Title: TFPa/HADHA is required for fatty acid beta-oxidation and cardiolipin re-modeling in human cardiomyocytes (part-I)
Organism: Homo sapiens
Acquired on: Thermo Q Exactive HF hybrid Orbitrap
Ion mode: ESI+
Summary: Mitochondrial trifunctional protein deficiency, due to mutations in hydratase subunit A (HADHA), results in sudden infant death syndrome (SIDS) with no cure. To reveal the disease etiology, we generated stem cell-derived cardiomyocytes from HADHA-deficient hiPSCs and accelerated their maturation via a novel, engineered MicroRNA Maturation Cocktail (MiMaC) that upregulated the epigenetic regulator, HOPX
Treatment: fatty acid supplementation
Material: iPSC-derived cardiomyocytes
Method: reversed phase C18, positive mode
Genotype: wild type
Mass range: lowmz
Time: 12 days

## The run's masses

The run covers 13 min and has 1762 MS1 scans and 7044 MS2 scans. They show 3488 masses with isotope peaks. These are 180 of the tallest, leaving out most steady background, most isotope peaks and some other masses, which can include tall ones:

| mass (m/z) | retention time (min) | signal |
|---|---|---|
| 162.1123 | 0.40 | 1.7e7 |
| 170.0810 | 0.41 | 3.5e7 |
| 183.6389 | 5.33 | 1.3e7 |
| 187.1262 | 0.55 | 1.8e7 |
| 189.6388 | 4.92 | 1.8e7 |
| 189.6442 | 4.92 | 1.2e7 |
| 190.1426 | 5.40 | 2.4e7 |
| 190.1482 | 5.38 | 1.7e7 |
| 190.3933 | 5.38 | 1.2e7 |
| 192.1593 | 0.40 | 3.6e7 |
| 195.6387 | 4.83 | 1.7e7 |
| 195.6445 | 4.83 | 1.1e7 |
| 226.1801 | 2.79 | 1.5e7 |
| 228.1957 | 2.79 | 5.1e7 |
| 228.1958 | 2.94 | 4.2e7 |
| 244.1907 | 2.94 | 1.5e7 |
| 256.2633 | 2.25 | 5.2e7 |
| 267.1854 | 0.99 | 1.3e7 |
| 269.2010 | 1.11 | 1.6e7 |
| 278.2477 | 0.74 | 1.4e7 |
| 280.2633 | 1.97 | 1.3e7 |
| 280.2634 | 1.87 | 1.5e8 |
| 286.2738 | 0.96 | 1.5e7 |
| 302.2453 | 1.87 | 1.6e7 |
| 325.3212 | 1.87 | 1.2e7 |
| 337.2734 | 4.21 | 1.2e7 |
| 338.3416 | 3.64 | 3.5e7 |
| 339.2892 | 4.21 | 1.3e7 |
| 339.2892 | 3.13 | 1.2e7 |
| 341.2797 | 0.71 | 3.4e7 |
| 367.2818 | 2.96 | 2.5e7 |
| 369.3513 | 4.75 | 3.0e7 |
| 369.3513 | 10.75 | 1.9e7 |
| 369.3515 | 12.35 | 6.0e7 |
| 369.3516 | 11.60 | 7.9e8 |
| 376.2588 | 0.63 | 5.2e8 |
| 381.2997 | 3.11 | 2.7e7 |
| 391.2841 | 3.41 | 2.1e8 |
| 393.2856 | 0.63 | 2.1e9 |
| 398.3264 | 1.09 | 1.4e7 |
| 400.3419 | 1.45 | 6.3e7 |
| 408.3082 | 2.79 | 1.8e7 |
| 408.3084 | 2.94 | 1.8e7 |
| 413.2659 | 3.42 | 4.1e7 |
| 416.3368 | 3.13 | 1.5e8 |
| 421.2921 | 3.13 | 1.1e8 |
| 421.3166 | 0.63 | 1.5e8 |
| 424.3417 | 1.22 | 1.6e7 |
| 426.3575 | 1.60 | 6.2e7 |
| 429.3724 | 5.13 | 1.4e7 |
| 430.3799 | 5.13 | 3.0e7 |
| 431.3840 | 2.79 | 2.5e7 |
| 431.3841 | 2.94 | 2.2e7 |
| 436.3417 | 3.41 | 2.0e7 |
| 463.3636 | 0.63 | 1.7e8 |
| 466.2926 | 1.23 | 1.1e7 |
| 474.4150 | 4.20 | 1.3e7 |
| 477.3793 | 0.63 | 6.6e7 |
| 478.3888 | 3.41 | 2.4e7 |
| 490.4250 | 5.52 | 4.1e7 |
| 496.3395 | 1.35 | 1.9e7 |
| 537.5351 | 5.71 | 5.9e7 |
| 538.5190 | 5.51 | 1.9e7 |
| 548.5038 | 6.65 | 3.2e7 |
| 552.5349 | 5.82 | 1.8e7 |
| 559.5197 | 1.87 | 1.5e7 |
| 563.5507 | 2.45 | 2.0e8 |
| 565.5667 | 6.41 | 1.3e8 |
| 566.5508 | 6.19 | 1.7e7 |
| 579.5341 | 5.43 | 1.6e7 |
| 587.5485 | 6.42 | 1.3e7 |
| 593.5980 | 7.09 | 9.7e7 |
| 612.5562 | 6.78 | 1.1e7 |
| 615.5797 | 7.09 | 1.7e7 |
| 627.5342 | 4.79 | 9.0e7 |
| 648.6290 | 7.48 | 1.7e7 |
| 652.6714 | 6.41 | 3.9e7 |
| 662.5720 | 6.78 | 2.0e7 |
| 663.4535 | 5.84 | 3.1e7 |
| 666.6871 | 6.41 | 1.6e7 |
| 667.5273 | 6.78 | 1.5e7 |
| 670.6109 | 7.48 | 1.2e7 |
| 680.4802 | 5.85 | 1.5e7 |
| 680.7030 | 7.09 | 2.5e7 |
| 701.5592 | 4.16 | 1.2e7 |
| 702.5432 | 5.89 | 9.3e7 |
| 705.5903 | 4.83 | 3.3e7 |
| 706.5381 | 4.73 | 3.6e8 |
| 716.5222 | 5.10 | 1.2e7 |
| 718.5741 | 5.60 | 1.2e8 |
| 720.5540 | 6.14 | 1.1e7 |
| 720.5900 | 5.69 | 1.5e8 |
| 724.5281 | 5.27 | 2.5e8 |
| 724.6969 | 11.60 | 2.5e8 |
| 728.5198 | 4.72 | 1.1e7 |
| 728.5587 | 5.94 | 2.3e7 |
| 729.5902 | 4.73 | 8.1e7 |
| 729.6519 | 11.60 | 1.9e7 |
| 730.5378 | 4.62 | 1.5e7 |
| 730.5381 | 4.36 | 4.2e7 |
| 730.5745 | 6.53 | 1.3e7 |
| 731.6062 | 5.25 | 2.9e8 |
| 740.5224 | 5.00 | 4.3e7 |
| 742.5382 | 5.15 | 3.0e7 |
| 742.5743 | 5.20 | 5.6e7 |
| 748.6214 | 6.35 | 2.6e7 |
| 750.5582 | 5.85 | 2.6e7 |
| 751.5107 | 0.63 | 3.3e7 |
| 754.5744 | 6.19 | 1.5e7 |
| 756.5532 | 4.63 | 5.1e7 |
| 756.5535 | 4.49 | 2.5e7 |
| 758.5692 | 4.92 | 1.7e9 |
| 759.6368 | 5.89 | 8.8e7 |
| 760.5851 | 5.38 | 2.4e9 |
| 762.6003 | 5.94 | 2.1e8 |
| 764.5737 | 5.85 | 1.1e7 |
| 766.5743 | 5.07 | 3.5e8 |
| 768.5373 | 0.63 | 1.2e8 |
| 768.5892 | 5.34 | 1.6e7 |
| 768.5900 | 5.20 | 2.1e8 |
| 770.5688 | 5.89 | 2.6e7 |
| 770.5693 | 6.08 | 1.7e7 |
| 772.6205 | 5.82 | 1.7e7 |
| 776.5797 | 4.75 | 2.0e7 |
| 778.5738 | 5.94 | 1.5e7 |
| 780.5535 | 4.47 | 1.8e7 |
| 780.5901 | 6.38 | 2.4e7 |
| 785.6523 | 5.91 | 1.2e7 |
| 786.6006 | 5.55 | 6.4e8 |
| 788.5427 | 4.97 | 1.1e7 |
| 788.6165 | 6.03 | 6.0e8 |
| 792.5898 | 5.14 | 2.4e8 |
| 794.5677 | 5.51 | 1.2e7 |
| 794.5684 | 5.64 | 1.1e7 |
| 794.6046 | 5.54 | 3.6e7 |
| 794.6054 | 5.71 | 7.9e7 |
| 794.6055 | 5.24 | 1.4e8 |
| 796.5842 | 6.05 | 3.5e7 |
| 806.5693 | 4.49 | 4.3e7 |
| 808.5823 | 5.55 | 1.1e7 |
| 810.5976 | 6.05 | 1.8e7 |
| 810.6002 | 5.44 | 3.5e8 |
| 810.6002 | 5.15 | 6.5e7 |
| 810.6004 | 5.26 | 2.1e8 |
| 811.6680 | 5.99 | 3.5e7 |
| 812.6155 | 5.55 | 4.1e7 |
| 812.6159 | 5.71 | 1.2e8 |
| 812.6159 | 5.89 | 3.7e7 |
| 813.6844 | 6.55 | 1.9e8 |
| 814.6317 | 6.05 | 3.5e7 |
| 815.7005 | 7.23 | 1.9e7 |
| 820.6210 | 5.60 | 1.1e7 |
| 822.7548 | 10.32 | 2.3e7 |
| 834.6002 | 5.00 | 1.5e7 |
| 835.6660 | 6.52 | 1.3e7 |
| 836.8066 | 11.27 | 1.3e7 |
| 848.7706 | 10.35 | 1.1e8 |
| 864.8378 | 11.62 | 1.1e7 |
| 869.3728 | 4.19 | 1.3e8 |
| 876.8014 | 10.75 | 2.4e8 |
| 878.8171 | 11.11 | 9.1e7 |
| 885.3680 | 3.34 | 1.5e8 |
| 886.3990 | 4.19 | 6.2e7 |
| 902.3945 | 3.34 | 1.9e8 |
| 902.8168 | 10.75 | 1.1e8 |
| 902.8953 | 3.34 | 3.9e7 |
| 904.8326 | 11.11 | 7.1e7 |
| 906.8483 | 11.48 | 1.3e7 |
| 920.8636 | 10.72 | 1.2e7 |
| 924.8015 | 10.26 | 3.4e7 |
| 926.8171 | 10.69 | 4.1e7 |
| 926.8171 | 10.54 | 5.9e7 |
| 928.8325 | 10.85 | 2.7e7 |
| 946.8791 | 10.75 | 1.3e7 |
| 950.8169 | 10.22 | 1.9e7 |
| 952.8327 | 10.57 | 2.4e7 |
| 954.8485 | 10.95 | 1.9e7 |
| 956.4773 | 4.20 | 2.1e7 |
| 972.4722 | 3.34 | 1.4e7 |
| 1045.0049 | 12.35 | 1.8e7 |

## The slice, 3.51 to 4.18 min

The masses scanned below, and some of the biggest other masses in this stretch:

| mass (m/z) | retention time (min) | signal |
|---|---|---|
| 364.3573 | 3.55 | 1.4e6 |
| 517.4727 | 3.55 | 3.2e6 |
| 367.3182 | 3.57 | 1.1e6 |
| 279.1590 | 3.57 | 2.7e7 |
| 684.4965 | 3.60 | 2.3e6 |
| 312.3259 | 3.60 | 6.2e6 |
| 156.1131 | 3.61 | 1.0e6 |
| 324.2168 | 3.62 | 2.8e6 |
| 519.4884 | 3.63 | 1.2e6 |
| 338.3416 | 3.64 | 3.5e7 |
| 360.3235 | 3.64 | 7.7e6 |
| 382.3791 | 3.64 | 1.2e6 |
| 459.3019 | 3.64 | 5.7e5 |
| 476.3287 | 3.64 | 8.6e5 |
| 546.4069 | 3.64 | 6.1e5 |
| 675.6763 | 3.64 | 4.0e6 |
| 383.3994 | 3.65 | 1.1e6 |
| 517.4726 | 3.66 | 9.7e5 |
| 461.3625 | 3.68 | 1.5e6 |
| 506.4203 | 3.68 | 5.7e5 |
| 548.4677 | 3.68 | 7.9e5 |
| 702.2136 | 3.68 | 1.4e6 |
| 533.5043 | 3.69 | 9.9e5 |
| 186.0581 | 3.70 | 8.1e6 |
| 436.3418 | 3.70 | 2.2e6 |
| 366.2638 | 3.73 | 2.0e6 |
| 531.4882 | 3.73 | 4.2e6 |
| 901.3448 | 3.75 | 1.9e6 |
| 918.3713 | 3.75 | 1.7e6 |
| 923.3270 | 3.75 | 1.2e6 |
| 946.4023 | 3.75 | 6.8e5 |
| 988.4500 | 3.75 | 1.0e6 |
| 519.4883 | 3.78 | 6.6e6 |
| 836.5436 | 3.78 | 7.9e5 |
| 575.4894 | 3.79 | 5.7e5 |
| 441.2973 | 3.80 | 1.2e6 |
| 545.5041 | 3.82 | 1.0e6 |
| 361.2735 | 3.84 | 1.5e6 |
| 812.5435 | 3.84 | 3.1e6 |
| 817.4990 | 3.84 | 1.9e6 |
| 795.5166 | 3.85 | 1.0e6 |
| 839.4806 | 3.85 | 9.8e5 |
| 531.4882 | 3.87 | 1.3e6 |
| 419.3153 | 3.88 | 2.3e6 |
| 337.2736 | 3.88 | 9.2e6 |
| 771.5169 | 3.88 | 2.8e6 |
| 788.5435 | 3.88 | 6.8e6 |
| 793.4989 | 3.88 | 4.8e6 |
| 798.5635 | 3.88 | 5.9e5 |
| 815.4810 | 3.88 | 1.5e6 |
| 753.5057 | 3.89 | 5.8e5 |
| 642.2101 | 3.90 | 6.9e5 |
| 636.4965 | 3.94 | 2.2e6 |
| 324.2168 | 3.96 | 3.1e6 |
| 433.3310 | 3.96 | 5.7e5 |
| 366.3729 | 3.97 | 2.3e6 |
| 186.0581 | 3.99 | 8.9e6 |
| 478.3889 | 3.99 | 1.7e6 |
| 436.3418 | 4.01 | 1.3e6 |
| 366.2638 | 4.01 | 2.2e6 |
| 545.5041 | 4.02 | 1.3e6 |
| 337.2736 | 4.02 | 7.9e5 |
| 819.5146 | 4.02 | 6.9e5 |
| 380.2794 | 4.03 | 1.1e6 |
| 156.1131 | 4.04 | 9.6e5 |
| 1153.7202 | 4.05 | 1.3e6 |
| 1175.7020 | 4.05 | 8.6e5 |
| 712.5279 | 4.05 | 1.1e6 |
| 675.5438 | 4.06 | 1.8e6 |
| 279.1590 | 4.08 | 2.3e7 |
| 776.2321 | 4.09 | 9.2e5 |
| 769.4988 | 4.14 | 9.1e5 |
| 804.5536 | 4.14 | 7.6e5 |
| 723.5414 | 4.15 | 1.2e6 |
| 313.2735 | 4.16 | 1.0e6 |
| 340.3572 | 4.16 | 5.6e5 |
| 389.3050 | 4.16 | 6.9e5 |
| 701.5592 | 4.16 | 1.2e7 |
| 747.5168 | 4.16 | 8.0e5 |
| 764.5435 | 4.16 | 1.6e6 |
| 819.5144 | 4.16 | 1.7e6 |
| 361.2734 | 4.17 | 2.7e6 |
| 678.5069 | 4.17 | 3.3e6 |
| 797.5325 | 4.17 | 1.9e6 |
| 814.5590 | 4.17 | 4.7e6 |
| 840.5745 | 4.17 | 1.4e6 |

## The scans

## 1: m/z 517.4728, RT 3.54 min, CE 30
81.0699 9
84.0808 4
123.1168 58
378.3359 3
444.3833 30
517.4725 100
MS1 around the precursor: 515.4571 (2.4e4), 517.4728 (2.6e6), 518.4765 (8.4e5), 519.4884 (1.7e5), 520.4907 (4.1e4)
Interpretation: Level 4: C33H60N2O2 | [M+H]+.
Peak formulas, by exact mass:
  81.0699 C6H9+
  84.0808 C5H10N+
  123.1168 C9H15+
  378.3359 C24H44NO2+
  444.3833 C29H50NO2+ loss of C4H11N
  517.4725 C33H61N2O2+ precursor

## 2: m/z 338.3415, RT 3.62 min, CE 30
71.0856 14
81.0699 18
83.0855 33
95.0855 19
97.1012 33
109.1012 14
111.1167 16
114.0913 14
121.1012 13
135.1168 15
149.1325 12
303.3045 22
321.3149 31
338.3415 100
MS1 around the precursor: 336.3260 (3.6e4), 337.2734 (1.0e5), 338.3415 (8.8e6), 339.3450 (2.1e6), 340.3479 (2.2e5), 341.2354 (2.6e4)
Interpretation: Composition C22H44NO+; not identified further. May be an in-source fragment.
Peak formulas, by exact mass:
  71.0856 C5H11+
  81.0699 C6H9+
  83.0855 C6H11+
  95.0855 C7H11+
  97.1012 C7H13+
  109.1012 C8H13+
  111.1167 C8H15+
  114.0913 C6H12NO+
  121.1012 C9H13+
  135.1168 C10H15+
  149.1325 C11H17+
  303.3045 C22H39+ loss of H2O + NH3
  321.3149 C22H41O+ loss of NH3
  338.3415 C22H44NO+ precursor

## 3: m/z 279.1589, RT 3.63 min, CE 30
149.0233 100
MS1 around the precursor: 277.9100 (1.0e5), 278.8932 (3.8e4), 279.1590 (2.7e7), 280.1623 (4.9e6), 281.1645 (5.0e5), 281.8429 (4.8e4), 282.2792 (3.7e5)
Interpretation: Ion C16H23O4+, likely [M+H]+ of C16H22O4; structure open.
Possible structures for C16H22O4 [M+H]+ (probability):
  44% Dibutyl phthalate, CCCCOC(=O)c1ccccc1C(=O)OCCCC
  11% Diisobutyl phthalate, CC(C)COC(=O)c1ccccc1C(=O)OCC(C)C
  7% Octyl hydrogen phthalate, CCCCCCCCOC(=O)c1ccccc1C(=O)O
  38% something else
Peak formulas, by exact mass:
  149.0233 C8H5O3+

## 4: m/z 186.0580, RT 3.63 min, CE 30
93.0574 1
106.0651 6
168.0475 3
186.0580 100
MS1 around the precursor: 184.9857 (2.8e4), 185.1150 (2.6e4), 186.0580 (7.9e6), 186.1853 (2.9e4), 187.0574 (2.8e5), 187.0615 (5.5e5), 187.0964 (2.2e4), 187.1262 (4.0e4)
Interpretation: Ion formula probably C8H12NO2S+. This spectrum alone may not be enough to confirm it.
Peak formulas, by exact mass:
  93.0574 C6H7N+•
  106.0651 C7H8N+ loss of CH4O2S
  168.0475 C8H10NOS+ loss of H2O
  186.0580 C8H12NO2S+ precursor

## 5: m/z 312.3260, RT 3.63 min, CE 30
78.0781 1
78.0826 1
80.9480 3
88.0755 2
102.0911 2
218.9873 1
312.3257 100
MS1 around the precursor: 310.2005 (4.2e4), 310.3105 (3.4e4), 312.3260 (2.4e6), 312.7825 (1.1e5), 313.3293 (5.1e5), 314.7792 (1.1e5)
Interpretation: Ion formula probably C20H42NO+.

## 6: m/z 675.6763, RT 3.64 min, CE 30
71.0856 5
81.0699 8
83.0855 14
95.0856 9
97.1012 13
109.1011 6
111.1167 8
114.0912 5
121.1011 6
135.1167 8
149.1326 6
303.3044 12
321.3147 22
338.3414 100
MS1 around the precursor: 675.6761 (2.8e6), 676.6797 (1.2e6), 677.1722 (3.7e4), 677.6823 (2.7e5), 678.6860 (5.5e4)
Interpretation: Appears at about the same time as scan 2, and the two masses fit one molecule, C22H43NO, as [M+H]+ there and [2M+H]+ here. The ion is then C44H87N2O2+.
Peak formulas, by exact mass:
  71.0856 C5H11+
  81.0699 C6H9+
  83.0855 C6H11+
  95.0856 C7H11+
  97.1012 C7H13+
  109.1011 C8H13+
  111.1167 C8H15+
  114.0912 C6H12NO+
  121.1011 C9H13+
  135.1167 C10H15+
  149.1326 C11H17+
  303.3044 C22H39+
  321.3147 C22H41O+
  338.3414 C22H44NO+

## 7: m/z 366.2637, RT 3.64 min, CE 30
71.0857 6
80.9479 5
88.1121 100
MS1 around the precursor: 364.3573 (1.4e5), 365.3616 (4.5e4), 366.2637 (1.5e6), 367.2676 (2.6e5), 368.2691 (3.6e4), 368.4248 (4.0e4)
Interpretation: Ion formula probably C21H36NO4+.
Peak formulas, by exact mass:
  71.0857 C5H11+
  88.1121 C5H14N+

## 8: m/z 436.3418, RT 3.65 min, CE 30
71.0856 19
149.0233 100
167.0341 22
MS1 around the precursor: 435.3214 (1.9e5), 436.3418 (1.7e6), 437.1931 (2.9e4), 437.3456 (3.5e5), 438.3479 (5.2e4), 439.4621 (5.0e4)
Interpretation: Ion C26H46NO4+, likely [M+NH4]+ of C26H42O4; structure open. Class: Benzene and substituted derivatives.
Possible structures for C26H42O4 [M+NH4]+ (probability):
  11% Dinonyl phthalate, CCCCCCCCCOC(=O)c1ccccc1C(=O)OCCCCCCCCC
  5% Octyl decyl phthalate, CCCCCCCCCCOC(=O)c1ccccc1C(=O)OCCCCCCCC
  4% 1-O-heptyl 2-O-undecyl benzene-1,2-dicarboxylate, CCCCCCCCCCCOC(=O)c1ccccc1C(=O)OCCCCCCC
  3% bis(2-ethylheptyl) benzene-1,2-dicarboxylate, CCCCCC(CC)COC(=O)c1ccccc1C(=O)OCC(CC)CCCCC
  77% something else
Peak formulas, by exact mass:
  71.0856 C5H11+
  149.0233 C8H5O3+
  167.0341 C8H7O4+

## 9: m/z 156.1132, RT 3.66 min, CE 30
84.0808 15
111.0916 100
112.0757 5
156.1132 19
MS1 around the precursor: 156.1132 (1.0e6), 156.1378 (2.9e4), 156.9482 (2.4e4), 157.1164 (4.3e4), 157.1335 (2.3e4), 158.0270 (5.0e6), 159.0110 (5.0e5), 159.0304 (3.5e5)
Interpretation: Ion C7H14N3O+, likely [M+H]+ of C7H13N3O; structure open. Class: Carboxylic acids and derivatives.
Peak formulas, by exact mass:
  84.0808 C5H10N+ loss of C2H4N2O
  111.0916 C6H11N2+ loss of CH3NO
  112.0757 C6H10NO+ loss of CH4N2
  156.1132 C7H14N3O+ precursor

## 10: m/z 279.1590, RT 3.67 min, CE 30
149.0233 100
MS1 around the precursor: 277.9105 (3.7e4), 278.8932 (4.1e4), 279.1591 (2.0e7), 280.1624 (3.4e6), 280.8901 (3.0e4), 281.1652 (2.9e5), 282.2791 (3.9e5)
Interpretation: Ion C16H23O4+, likely [M+H]+ of C16H22O4; structure open.
Possible structures for C16H22O4 [M+H]+ (probability):
  44% Dibutyl phthalate, CCCCOC(=O)c1ccccc1C(=O)OCCCC
  9% Diisobutyl phthalate, CC(C)COC(=O)c1ccccc1C(=O)OCC(C)C
  6% Octyl hydrogen phthalate, CCCCCCCCOC(=O)c1ccccc1C(=O)O
  41% something else
Peak formulas, by exact mass:
  149.0233 C8H5O3+

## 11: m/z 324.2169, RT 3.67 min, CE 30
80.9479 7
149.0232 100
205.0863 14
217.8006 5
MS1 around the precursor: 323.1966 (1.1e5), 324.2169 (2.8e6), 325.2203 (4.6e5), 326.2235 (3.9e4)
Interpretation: Ion C18H30NO4+, likely [M+NH4]+ of C18H26O4; structure open. Class: Benzene and substituted derivatives.
Possible structures for C18H26O4 [M+NH4]+ (probability):
  12% 1-O-butyl 2-O-hexyl benzene-1,2-dicarboxylate, CCCCCCOC(=O)c1ccccc1C(=O)OCCCC
  88% something else
Peak formulas, by exact mass:
  149.0232 C8H5O3+

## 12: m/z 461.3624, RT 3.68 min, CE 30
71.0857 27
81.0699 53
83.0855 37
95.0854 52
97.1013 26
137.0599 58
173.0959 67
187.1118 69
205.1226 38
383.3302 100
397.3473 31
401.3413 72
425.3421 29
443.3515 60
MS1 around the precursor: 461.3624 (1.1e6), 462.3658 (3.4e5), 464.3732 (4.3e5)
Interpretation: Composition C29H49O4+; not identified further.
Peak formulas, by exact mass:
  71.0857 C5H11+
  81.0699 C6H9+
  83.0855 C6H11+
  95.0854 C7H11+
  97.1013 C7H13+
  137.0599 C8H9O2+
  173.0959 C12H13O+
  187.1118 C13H15O+
  205.1226 C13H17O2+
  383.3302 C27H43O+ loss of C2H6O3
  397.3473 C28H45O+ loss of CH2O2 + H2O
  401.3413 C27H45O2+ loss of C2H4O2
  425.3421 C29H45O2+ loss of 2 H2O
  443.3515 C29H47O3+ loss of H2O

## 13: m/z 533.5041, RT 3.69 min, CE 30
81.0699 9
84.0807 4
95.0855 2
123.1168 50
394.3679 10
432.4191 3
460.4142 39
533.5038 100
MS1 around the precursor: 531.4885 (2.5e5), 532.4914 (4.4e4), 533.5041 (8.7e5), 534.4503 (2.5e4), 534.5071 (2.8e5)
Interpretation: Ion formula probably C34H65N2O2+.
Peak formulas, by exact mass:
  81.0699 C6H9+
  84.0807 C5H10N+
  95.0855 C7H11+
  123.1168 C9H15+
  394.3679 C25H48NO2+
  432.4191 C29H54NO+
  460.4142 C30H54NO2+ loss of C4H11N
  533.5038 C34H65N2O2+ precursor

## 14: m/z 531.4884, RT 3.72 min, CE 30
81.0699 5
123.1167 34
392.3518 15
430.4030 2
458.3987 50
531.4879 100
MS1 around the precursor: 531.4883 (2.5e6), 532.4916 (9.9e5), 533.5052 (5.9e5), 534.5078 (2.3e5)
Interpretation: C34H63N2O2+ fits the precursor's mass; [M+H]+ of C34H62N2O2. Structure not assigned.
Peak formulas, by exact mass:
  81.0699 C6H9+
  123.1167 C9H15+
  392.3518 C25H46NO2+
  430.4030 C29H52NO+
  458.3987 C30H52NO2+ loss of C4H11N
  531.4879 C34H63N2O2+ precursor

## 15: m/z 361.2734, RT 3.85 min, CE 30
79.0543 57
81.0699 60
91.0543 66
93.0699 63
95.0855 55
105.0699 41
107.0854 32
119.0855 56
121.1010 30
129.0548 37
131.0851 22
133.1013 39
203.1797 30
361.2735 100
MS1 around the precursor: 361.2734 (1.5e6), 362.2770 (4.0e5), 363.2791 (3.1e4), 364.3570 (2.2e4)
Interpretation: Composition C23H37O3+; not identified further. Class: Fatty Acyls.
Peak formulas, by exact mass:
  79.0543 C6H7+
  81.0699 C6H9+
  91.0543 C7H7+
  93.0699 C7H9+
  95.0855 C7H11+
  105.0699 C8H9+
  107.0854 C8H11+
  119.0855 C9H11+
  121.1010 C9H13+
  129.0548 C6H9O3+
  131.0851 C10H11+
  133.1013 C10H13+
  203.1797 C15H23+
  361.2735 C23H37O3+ precursor

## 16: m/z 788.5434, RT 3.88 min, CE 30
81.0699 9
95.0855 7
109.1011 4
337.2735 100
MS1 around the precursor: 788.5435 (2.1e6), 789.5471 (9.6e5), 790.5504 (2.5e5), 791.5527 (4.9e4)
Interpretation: Composition C42H79NO10P+; not identified further. Class: Glycerophospholipids.
Peak formulas, by exact mass:
  81.0699 C6H9+
  95.0855 C7H11+
  109.1011 C8H13+
  337.2735 C21H37O3+

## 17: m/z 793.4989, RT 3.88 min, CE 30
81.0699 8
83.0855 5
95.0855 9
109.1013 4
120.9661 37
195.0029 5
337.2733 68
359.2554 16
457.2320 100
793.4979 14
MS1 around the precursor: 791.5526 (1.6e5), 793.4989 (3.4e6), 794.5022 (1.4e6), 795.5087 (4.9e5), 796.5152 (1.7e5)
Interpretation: Appears at about the same time as scan 16, and together they fit one molecule, C42H75O10P, as [M+NH4]+ there and [M+Na]+ here. That would make the ion C42H75NaO10P+.
Peak formulas, by exact mass:
  81.0699 C6H9+
  83.0855 C6H11+
  95.0855 C7H11+
  109.1013 C8H13+
  195.0029 C3H9NaO6P+
  337.2733 C21H37O3+
  359.2554 C21H36NaO3+
  457.2320 C21H39NaO7P+
  793.4979 C42H75NaO10P+ precursor

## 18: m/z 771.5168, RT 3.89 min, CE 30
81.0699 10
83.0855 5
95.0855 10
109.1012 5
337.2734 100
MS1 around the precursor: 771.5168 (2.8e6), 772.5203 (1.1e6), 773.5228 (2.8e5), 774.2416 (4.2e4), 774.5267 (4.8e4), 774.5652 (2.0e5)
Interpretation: Comes out with scan 16, and together they fit one molecule, C42H75O10P, as [M+NH4]+ there and [M+H]+ here. So this ion is probably C42H76O10P+.
Peak formulas, by exact mass:
  81.0699 C6H9+
  83.0855 C6H11+
  95.0855 C7H11+
  109.1012 C8H13+
  337.2734 C21H37O3+

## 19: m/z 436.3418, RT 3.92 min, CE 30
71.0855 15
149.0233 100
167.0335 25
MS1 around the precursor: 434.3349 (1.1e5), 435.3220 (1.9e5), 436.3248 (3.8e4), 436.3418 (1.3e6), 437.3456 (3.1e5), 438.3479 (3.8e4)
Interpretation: Ion C26H46NO4+, likely [M+NH4]+ of C26H42O4; structure open.
Possible structures for C26H42O4 [M+NH4]+ (probability):
  11% Dinonyl phthalate, CCCCCCCCCOC(=O)c1ccccc1C(=O)OCCCCCCCCC
  5% Octyl decyl phthalate, CCCCCCCCCCOC(=O)c1ccccc1C(=O)OCCCCCCCC
  4% 1-O-heptyl 2-O-undecyl benzene-1,2-dicarboxylate, CCCCCCCCCCCOC(=O)c1ccccc1C(=O)OCCCCCCC
  3% bis(2-ethylheptyl) benzene-1,2-dicarboxylate, CCCCCC(CC)COC(=O)c1ccccc1C(=O)OCC(CC)CCCCC
  77% something else
Peak formulas, by exact mass:
  71.0855 C5H11+
  149.0233 C8H5O3+
  167.0335 C8H7O4+

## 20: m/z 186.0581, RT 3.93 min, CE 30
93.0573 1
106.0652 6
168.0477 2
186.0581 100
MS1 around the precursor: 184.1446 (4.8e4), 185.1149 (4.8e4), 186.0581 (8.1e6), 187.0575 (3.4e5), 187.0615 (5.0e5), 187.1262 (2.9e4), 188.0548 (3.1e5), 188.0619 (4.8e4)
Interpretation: Ion formula probably C8H12NO2S+. This spectrum alone may not be enough to confirm it.
Peak formulas, by exact mass:
  93.0573 C6H7N+•
  106.0652 C7H8N+ loss of CH4O2S
  168.0477 C8H10NOS+ loss of H2O
  186.0581 C8H12NO2S+ precursor

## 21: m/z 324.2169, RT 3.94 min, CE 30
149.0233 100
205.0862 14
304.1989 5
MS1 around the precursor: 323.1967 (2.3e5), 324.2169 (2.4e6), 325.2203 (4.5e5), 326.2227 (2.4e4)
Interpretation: [M+NH4]+ of C18H26O4; probably Dipentyl phthalate, CCCCCOC(=O)c1ccccc1C(=O)OCCCCC or a near isomer. Class: Benzene and substituted derivatives.
Peak formulas, by exact mass:
  149.0233 C8H5O3+

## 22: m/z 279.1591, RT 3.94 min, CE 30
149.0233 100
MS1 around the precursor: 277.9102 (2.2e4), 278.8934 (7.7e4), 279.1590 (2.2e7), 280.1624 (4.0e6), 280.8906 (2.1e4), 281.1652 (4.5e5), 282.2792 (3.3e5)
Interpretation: [M+H]+ of C16H22O4; a weak lead is Dibutyl phthalate, CCCCOC(=O)c1ccccc1C(=O)OCCCC or something close to it. Class: Benzene and substituted derivatives.
Possible structures for C16H22O4 [M+H]+ (probability):
  44% Dibutyl phthalate, CCCCOC(=O)c1ccccc1C(=O)OCCCC
  6% Diisobutyl phthalate, CC(C)COC(=O)c1ccccc1C(=O)OCC(C)C
  5% Octyl hydrogen phthalate, CCCCCCCCOC(=O)c1ccccc1C(=O)O
  45% something else
Peak formulas, by exact mass:
  149.0233 C8H5O3+

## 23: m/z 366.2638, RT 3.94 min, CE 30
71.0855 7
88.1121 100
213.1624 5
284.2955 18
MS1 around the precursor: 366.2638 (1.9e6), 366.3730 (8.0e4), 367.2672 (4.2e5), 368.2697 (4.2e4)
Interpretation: Ion formula probably C21H36NO4+. A better scan would help confirm this.
Peak formulas, by exact mass:
  71.0855 C5H11+
  88.1121 C5H14N+

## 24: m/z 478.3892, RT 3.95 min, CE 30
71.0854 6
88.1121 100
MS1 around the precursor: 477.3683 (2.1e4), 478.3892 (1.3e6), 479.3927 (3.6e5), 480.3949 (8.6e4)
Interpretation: Ion formula probably C29H52NO4+.
Peak formulas, by exact mass:
  71.0854 C5H11+
  88.1121 C5H14N+

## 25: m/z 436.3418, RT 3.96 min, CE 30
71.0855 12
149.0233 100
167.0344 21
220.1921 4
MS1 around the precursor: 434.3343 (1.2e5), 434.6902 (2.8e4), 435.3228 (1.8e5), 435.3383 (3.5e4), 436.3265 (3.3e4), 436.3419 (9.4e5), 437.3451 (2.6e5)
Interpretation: Ion C26H46NO4+, likely [M+NH4]+ of C26H42O4; structure open. Class: Benzene and substituted derivatives.
Possible structures for C26H42O4 [M+NH4]+ (probability):
  11% Dinonyl phthalate, CCCCCCCCCOC(=O)c1ccccc1C(=O)OCCCCCCCCC
  5% Octyl decyl phthalate, CCCCCCCCCCOC(=O)c1ccccc1C(=O)OCCCCCCCC
  4% 1-O-heptyl 2-O-undecyl benzene-1,2-dicarboxylate, CCCCCCCCCCCOC(=O)c1ccccc1C(=O)OCCCCCCC
  3% bis(2-ethylheptyl) benzene-1,2-dicarboxylate, CCCCCC(CC)COC(=O)c1ccccc1C(=O)OCC(CC)CCCCC
  77% something else
Peak formulas, by exact mass:
  71.0855 C5H11+
  149.0233 C8H5O3+
  167.0344 C8H7O4+

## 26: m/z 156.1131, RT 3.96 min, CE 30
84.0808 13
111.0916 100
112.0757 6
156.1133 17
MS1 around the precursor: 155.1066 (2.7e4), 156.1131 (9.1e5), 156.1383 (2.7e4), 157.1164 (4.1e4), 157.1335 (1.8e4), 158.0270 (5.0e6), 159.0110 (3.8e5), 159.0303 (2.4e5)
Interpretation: Ion C7H14N3O+, likely [M+H]+ of C7H13N3O; structure open. Class: Carboxylic acids and derivatives.
Peak formulas, by exact mass:
  84.0808 C5H10N+ loss of C2H4N2O
  111.0916 C6H11N2+ loss of CH3NO
  112.0757 C6H10NO+ loss of CH4N2
  156.1133 C7H14N3O+ precursor

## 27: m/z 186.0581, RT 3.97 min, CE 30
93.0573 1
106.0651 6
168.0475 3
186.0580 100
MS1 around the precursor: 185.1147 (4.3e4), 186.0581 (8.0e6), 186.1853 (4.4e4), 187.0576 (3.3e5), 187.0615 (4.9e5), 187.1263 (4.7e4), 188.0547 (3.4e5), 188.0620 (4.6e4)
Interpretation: Ion formula probably C8H12NO2S+. This spectrum alone may not be enough to confirm it.
Peak formulas, by exact mass:
  93.0573 C6H7N+•
  106.0651 C7H8N+ loss of CH4O2S
  168.0475 C8H10NOS+ loss of H2O
  186.0580 C8H12NO2S+ precursor

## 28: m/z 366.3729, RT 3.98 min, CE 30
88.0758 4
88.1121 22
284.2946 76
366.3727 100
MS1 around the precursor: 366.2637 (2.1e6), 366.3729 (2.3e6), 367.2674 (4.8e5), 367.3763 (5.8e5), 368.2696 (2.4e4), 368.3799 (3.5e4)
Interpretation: Ion C24H48NO+, likely [M+H]+ of C24H47NO; structure open.
Peak formulas, by exact mass:
  88.0758 C4H10NO+
  88.1121 C5H14N+
  284.2946 C18H38NO+ loss of C6H10
  366.3727 C24H48NO+ precursor

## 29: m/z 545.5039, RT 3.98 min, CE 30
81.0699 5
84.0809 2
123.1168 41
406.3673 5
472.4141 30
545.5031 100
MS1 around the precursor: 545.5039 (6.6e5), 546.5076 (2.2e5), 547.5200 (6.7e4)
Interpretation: Ion formula probably C35H65N2O2+. A better scan would help confirm this.
Possible structures for C35H64N2O2 [M+H]+ (probability):
  13% CCCCCCCCCCCCCCCCCCCCC=CC1CC(=O)N(C2CC(C)(C)NC(C)(C)C2)C1=O (in silico)
  87% something else
Peak formulas, by exact mass:
  81.0699 C6H9+
  84.0809 C5H10N+
  123.1168 C9H15+
  406.3673 C26H48NO2+
  472.4141 C31H54NO2+ loss of C4H11N
  545.5031 C35H65N2O2+ precursor

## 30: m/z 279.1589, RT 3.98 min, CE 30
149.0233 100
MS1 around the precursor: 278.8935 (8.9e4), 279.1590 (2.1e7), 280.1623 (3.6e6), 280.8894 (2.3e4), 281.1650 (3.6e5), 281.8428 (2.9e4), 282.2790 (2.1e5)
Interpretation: [M+H]+ of C16H22O4; a weak lead is Dibutyl phthalate, CCCCOC(=O)c1ccccc1C(=O)OCCCC or something close to it. Class: Benzene and substituted derivatives.
Possible structures for C16H22O4 [M+H]+ (probability):
  44% Dibutyl phthalate, CCCCOC(=O)c1ccccc1C(=O)OCCCC
  6% Diisobutyl phthalate, CC(C)COC(=O)c1ccccc1C(=O)OCC(C)C
  5% Octyl hydrogen phthalate, CCCCCCCCOC(=O)c1ccccc1C(=O)O
  45% something else
Peak formulas, by exact mass:
  149.0233 C8H5O3+

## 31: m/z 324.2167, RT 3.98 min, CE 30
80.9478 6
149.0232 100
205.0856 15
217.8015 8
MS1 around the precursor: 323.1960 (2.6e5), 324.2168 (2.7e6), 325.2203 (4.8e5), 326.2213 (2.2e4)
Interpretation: Ion C18H30NO4+, likely [M+NH4]+ of C18H26O4; structure open. Class: Benzene and substituted derivatives.
Possible structures for C18H26O4 [M+NH4]+ (probability):
  12% 1-O-butyl 2-O-hexyl benzene-1,2-dicarboxylate, CCCCCCOC(=O)c1ccccc1C(=O)OCCCC
  88% something else
Peak formulas, by exact mass:
  149.0232 C8H5O3+

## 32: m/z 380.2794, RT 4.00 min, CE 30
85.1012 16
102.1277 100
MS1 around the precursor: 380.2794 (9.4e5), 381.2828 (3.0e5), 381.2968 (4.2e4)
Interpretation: Ion formula probably C22H38NO4+.
Peak formulas, by exact mass:
  85.1012 C6H13+
  102.1277 C6H16N+

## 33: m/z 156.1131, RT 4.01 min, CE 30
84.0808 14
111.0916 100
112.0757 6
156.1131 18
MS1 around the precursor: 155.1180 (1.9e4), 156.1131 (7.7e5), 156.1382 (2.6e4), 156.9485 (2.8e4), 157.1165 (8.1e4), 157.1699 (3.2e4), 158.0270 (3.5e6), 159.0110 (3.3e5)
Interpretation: Ion C7H14N3O+, likely [M+H]+ of C7H13N3O; structure open.
Peak formulas, by exact mass:
  84.0808 C5H10N+ loss of C2H4N2O
  111.0916 C6H11N2+ loss of CH3NO
  112.0757 C6H10NO+ loss of CH4N2
  156.1131 C7H14N3O+ precursor

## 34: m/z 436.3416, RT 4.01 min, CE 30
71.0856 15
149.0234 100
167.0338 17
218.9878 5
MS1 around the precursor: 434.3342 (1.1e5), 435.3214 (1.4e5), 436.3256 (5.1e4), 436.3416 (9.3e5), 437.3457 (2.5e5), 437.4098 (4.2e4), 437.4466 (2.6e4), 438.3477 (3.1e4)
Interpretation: Ion C26H46NO4+, likely [M+NH4]+ of C26H42O4; structure open.
Possible structures for C26H42O4 [M+NH4]+ (probability):
  11% Dinonyl phthalate, CCCCCCCCCOC(=O)c1ccccc1C(=O)OCCCCCCCCC
  5% Octyl decyl phthalate, CCCCCCCCCCOC(=O)c1ccccc1C(=O)OCCCCCCCC
  4% 1-O-heptyl 2-O-undecyl benzene-1,2-dicarboxylate, CCCCCCCCCCCOC(=O)c1ccccc1C(=O)OCCCCCCC
  3% bis(2-ethylheptyl) benzene-1,2-dicarboxylate, CCCCCC(CC)COC(=O)c1ccccc1C(=O)OCC(CC)CCCCC
  77% something else
Peak formulas, by exact mass:
  71.0856 C5H11+
  149.0234 C8H5O3+
  167.0338 C8H7O4+

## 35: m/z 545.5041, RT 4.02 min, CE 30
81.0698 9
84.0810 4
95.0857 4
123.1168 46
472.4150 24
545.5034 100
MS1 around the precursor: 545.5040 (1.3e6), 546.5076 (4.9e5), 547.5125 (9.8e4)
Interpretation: Ion C35H65N2O2+, likely [M+H]+ of C35H64N2O2; structure open.
Possible structures for C35H64N2O2 [M+H]+ (probability):
  20% CCCCCCCCCCCCCCCCCCCCC=CC1CC(=O)N(C2CC(C)(C)NC(C)(C)C2)C1=O (in silico)
  80% something else
Peak formulas, by exact mass:
  81.0698 C6H9+
  84.0810 C5H10N+
  95.0857 C7H11+
  123.1168 C9H15+
  472.4150 C31H54NO2+ loss of C4H11N
  545.5034 C35H65N2O2+ precursor

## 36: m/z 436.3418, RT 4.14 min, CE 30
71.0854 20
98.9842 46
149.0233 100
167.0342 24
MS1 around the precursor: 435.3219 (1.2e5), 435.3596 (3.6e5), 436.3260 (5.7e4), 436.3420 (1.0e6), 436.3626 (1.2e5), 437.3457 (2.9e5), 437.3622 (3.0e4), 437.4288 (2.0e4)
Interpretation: Ion C26H46NO4+, likely [M+NH4]+ of C26H42O4; structure open. Class: Benzene and substituted derivatives.
Possible structures for C26H42O4 [M+NH4]+ (probability):
  11% Dinonyl phthalate, CCCCCCCCCOC(=O)c1ccccc1C(=O)OCCCCCCCCC
  5% Octyl decyl phthalate, CCCCCCCCCCOC(=O)c1ccccc1C(=O)OCCCCCCCC
  4% 1-O-heptyl 2-O-undecyl benzene-1,2-dicarboxylate, CCCCCCCCCCCOC(=O)c1ccccc1C(=O)OCCCCCCC
  3% bis(2-ethylheptyl) benzene-1,2-dicarboxylate, CCCCCC(CC)COC(=O)c1ccccc1C(=O)OCC(CC)CCCCC
  77% something else
Peak formulas, by exact mass:
  71.0854 C5H11+
  149.0233 C8H5O3+
  167.0342 C8H7O4+

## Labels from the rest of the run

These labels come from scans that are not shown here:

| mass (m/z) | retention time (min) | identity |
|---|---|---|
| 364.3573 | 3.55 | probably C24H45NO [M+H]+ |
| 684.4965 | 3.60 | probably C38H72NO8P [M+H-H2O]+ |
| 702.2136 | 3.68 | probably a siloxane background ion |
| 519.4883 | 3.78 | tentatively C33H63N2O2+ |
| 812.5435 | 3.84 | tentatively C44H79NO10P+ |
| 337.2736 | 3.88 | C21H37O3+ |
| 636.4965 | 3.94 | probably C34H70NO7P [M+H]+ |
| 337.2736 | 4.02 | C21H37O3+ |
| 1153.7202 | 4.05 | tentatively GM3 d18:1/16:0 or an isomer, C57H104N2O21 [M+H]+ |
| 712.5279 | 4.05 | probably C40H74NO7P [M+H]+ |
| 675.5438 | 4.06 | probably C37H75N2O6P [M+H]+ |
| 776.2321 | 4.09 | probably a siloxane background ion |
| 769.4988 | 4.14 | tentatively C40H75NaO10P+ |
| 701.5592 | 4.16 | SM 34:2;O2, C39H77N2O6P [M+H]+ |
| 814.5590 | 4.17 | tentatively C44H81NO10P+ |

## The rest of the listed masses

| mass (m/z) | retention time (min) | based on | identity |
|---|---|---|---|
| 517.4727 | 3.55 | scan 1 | probably C33H60N2O2 [M+H]+ |
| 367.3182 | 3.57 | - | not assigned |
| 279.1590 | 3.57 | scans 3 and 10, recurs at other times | probably C16H22O4 [M+H]+ (perhaps background, or a peak's tail) |
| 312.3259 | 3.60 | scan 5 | tentatively C20H42NO+ |
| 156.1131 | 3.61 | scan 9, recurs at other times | probably C7H13N3O [M+H]+ (perhaps background, or a peak's tail) |
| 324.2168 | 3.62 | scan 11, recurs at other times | probably C18H26O4 [M+NH4]+ (perhaps background, or a peak's tail) |
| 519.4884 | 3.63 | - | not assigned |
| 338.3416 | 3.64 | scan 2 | C22H44NO+, which with 360.3235 and 675.6763 fits [M+H]+ of C22H43NO |
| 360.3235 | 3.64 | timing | probably [M+Na]+ of the molecule that gives 338.3416 (C22H43NO) |
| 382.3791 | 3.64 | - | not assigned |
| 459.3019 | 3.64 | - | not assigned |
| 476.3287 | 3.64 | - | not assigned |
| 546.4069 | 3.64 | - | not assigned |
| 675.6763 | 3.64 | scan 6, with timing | probably [2M+H]+ of the molecule that gives 338.3416 (C22H43NO) |
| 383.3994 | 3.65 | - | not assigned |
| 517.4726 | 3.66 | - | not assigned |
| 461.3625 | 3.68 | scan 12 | C29H49O4+ |
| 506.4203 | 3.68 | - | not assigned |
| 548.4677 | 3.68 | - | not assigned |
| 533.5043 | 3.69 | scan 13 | tentatively C34H65N2O2+ |
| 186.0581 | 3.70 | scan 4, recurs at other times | tentatively C8H12NO2S+ (perhaps background, or a peak's tail) |
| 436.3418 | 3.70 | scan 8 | probably C26H42O4 [M+NH4]+ |
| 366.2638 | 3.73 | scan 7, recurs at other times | tentatively C21H36NO4+ (perhaps background, or a peak's tail) |
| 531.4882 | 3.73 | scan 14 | probably C34H62N2O2 [M+H]+ |
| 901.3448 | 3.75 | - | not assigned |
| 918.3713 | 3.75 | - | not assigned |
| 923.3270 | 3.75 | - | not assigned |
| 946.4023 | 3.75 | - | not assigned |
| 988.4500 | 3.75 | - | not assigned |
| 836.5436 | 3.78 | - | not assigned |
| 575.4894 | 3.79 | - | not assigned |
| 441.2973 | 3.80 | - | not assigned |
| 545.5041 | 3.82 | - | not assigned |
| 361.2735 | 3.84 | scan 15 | C23H37O3+ |
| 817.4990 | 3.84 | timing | probably [M+Na]+ of the molecule that gives 812.5435 (tentatively C44H75O10P) |
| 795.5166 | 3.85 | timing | probably [M+H]+ of the molecule that gives 812.5435 (tentatively C44H75O10P) |
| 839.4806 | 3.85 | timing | probably [M+2Na-H]+ of the molecule that gives 812.5435 (tentatively C44H75O10P) |
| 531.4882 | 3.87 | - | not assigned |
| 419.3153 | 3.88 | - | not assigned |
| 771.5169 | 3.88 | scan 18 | probably C42H75O10P [M+H]+ |
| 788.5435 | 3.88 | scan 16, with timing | probably [M+NH4]+ of the molecule that gives 771.5169 (C42H75O10P) |
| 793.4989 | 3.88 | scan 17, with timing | probably [M+Na]+ of the molecule that gives 771.5169 (C42H75O10P) |
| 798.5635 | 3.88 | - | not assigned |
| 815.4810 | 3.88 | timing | probably [M+2Na-H]+ of the molecule that gives 771.5169 (C42H75O10P) |
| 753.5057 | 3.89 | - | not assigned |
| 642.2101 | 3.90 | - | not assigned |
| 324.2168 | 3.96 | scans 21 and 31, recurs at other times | likely Dipentyl phthalate or an isomer, C18H26O4 [M+NH4]+, usually a lab contaminant (perhaps background, or a peak's tail) |
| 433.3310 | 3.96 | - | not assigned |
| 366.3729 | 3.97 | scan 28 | probably C24H47NO [M+H]+ |
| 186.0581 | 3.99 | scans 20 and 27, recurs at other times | tentatively C8H12NO2S+ (perhaps background, or a peak's tail) |
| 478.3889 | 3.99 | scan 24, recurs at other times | tentatively C29H52NO4+ (perhaps background, or a peak's tail) |
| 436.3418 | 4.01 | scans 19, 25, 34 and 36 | probably C26H42O4 [M+NH4]+ |
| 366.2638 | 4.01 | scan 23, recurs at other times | tentatively C21H36NO4+ (perhaps background, or a peak's tail) |
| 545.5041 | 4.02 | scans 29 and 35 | probably C35H64N2O2 [M+H]+ |
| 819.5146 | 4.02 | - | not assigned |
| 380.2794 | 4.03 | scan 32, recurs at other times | tentatively C22H38NO4+ (perhaps background, or a peak's tail) |
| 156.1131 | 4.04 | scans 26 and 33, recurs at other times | probably C7H13N3O [M+H]+ (perhaps background, or a peak's tail) |
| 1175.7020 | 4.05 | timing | probably [M+Na]+ of the molecule that gives 1153.7202 (tentatively GM3 d18:1/16:0 or an isomer) |
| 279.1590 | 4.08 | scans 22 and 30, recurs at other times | tentatively Dibutyl phthalate or an isomer, C16H22O4 [M+H]+, usually a lab contaminant (perhaps background, or a peak's tail) |
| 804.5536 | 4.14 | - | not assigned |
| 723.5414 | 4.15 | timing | probably [M+Na]+ of the molecule that gives 701.5592 (SM 34:2;O2) |
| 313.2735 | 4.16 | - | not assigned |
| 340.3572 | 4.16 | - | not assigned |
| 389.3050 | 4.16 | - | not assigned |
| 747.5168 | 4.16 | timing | probably [M+H]+ of the molecule that gives 769.4988 (tentatively C40H75O10P) |
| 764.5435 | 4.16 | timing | probably [M+NH4]+ of the molecule that gives 769.4988 (tentatively C40H75O10P) |
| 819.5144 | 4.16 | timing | probably [M+Na]+ of the molecule that gives 814.5590 (tentatively C44H77O10P) |
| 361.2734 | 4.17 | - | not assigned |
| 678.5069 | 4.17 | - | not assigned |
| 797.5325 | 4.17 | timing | probably [M+H]+ of the molecule that gives 814.5590 (tentatively C44H77O10P) |
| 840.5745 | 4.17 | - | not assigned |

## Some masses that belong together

- At 3.64 min, 3 masses probably come from one molecule, C22H43NO: 338.3416 [M+H]+, 360.3235 [M+Na]+ and 675.6763 [2M+H]+.
- At 3.84 min, 4 masses probably come from one molecule, C44H75O10P: 812.5435 [M+NH4]+, 795.5166 [M+H]+, 817.4990 [M+Na]+ and 839.4806 [M+2Na-H]+.
- At 3.88 min, 4 masses probably come from one molecule, C42H75O10P: 771.5169 [M+H]+, 793.4989 [M+Na]+, 788.5435 [M+NH4]+ and 815.4810 [M+2Na-H]+.
- At 4.05 min, 2 masses probably come from one molecule, tentatively GM3 d18:1/16:0 or an isomer (C57H104N2O21): 1153.7202 [M+H]+ and 1175.7020 [M+Na]+.
- At 4.14 min, 3 masses probably come from one molecule, C40H75O10P: 769.4988 [M+Na]+, 747.5168 [M+H]+ and 764.5435 [M+NH4]+.
- At 4.16 min, 2 masses probably come from one molecule, SM 34:2;O2 (C39H77N2O6P): 701.5592 [M+H]+ and 723.5414 [M+Na]+.
- At 4.17 min, 3 masses probably come from one molecule, C44H77O10P: 814.5590 [M+NH4]+, 797.5325 [M+H]+ and 819.5144 [M+Na]+.